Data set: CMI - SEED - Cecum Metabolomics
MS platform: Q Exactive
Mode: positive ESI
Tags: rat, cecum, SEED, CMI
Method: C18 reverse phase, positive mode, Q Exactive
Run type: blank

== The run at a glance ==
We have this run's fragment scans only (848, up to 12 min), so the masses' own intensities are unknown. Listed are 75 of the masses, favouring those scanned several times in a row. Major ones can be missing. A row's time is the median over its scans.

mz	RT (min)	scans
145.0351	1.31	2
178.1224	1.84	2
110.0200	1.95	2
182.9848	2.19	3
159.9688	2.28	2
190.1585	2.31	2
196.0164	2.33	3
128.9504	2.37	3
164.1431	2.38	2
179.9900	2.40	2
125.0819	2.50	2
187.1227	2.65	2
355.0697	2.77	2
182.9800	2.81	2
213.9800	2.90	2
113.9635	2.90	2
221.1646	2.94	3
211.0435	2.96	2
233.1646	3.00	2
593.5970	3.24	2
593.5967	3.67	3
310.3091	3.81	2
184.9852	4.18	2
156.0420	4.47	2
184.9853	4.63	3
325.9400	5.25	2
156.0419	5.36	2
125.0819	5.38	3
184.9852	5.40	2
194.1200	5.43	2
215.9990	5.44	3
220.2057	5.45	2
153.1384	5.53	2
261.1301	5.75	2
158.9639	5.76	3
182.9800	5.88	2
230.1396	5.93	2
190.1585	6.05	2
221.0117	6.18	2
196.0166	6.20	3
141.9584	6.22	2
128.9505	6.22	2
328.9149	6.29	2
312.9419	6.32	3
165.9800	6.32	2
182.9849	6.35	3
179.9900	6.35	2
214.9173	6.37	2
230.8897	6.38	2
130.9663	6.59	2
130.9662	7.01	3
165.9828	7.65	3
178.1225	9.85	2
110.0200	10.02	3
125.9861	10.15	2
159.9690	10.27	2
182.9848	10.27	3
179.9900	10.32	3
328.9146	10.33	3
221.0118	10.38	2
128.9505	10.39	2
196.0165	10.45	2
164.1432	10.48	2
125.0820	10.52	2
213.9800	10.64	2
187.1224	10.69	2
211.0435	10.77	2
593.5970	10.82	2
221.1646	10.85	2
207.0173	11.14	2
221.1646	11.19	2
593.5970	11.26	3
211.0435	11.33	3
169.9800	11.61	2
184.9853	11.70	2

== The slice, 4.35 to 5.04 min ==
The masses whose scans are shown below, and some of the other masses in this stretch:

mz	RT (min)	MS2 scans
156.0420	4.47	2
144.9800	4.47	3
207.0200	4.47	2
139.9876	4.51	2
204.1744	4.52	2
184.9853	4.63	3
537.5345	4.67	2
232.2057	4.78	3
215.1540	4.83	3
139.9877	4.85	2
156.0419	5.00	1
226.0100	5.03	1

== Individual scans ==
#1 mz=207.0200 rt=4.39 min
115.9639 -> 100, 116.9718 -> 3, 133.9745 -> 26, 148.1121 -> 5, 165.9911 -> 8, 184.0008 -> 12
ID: Likely inorganic or metal-containing ion. A better scan would help confirm this.

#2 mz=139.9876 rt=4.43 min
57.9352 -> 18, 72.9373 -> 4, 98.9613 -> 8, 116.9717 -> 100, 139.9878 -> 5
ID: Likely inorganic or metal-containing ion.

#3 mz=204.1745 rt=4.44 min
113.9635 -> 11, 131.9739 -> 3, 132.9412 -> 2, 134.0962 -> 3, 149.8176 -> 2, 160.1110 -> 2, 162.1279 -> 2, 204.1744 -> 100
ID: Best ion formula, uncertain: C14H22N+. The call may need more than this one scan.

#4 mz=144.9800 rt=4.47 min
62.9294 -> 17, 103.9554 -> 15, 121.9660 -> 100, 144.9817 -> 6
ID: Likely inorganic or metal-containing ion. A better scan would help confirm this.

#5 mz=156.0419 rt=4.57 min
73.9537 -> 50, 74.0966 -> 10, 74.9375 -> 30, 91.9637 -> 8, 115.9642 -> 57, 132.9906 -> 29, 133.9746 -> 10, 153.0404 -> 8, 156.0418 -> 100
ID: Likely inorganic or metal-containing ion.

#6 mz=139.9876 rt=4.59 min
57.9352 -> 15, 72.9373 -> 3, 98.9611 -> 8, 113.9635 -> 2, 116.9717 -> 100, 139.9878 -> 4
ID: Likely inorganic or metal-containing ion.

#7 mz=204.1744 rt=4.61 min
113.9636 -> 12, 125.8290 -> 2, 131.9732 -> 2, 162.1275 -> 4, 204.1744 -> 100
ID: Best ion formula, uncertain: C14H22N+. The call may need more than this one scan.

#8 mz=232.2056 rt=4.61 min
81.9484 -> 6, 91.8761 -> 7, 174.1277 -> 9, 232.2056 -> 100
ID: Likely formula C16H25N ([M+H]+, ion C16H26N+).

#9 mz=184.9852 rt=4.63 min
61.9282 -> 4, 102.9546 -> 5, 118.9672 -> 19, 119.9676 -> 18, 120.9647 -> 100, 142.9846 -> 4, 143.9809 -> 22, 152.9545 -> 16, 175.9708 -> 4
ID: Likely inorganic or metal-containing ion.

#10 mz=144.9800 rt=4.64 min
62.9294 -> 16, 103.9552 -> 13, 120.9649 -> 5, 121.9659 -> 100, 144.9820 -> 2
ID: Likely inorganic or metal-containing ion. A better scan would help confirm this.

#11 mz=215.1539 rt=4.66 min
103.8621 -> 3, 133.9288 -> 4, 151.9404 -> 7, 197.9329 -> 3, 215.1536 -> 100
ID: Best ion formula, uncertain: C14H19N2+.

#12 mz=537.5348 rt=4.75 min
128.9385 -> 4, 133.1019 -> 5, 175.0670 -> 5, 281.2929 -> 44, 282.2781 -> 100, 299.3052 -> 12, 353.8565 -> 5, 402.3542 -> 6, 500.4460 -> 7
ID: [M+H]+ of C34H68N2O2; a weak lead is N-[2-(hexadecanoylamino)ethyl]hexadecanamide, CCCCCCCCCCCCCCCC(=O)NCCNC(=O)CCCCCCCCCCCCCCC or something close to it. Class: Fatty Acyls. A better scan would help confirm this.

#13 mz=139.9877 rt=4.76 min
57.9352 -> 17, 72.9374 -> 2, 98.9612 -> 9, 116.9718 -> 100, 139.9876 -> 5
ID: Likely inorganic or metal-containing ion.

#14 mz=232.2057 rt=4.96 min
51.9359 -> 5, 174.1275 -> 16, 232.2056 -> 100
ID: The ion is C16H26N+. A better scan would help confirm this.

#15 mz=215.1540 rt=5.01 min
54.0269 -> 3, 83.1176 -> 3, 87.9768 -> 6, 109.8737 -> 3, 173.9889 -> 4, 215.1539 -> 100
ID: Best ion formula, uncertain: C14H19N2+.

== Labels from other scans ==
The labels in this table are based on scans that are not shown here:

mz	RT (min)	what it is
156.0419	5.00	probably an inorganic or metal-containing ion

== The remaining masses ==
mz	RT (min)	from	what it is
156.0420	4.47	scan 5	probably an inorganic or metal-containing ion
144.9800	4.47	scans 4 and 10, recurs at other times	probably an inorganic or metal-containing ion (perhaps background, or a peak's tail)
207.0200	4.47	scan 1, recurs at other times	probably an inorganic or metal-containing ion (perhaps background, or a peak's tail)
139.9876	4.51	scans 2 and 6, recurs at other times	probably an inorganic or metal-containing ion (perhaps background, or a peak's tail)
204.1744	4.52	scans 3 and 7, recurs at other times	tentatively C14H22N+ (perhaps background, or a peak's tail)
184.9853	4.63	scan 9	probably an inorganic or metal-containing ion
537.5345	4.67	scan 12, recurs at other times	tentatively N-[2-(hexadecanoylamino)ethyl]hexadecanamide or an isomer, C34H68N2O2 [M+H]+, usually a lab contaminant (perhaps background, or a peak's tail)
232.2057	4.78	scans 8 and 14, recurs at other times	probably C16H25N [M+H]+ (perhaps background, or a peak's tail)
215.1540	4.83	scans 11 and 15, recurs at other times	tentatively C14H19N2+ (perhaps background, or a peak's tail)
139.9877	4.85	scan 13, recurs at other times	probably an inorganic or metal-containing ion (perhaps background, or a peak's tail)
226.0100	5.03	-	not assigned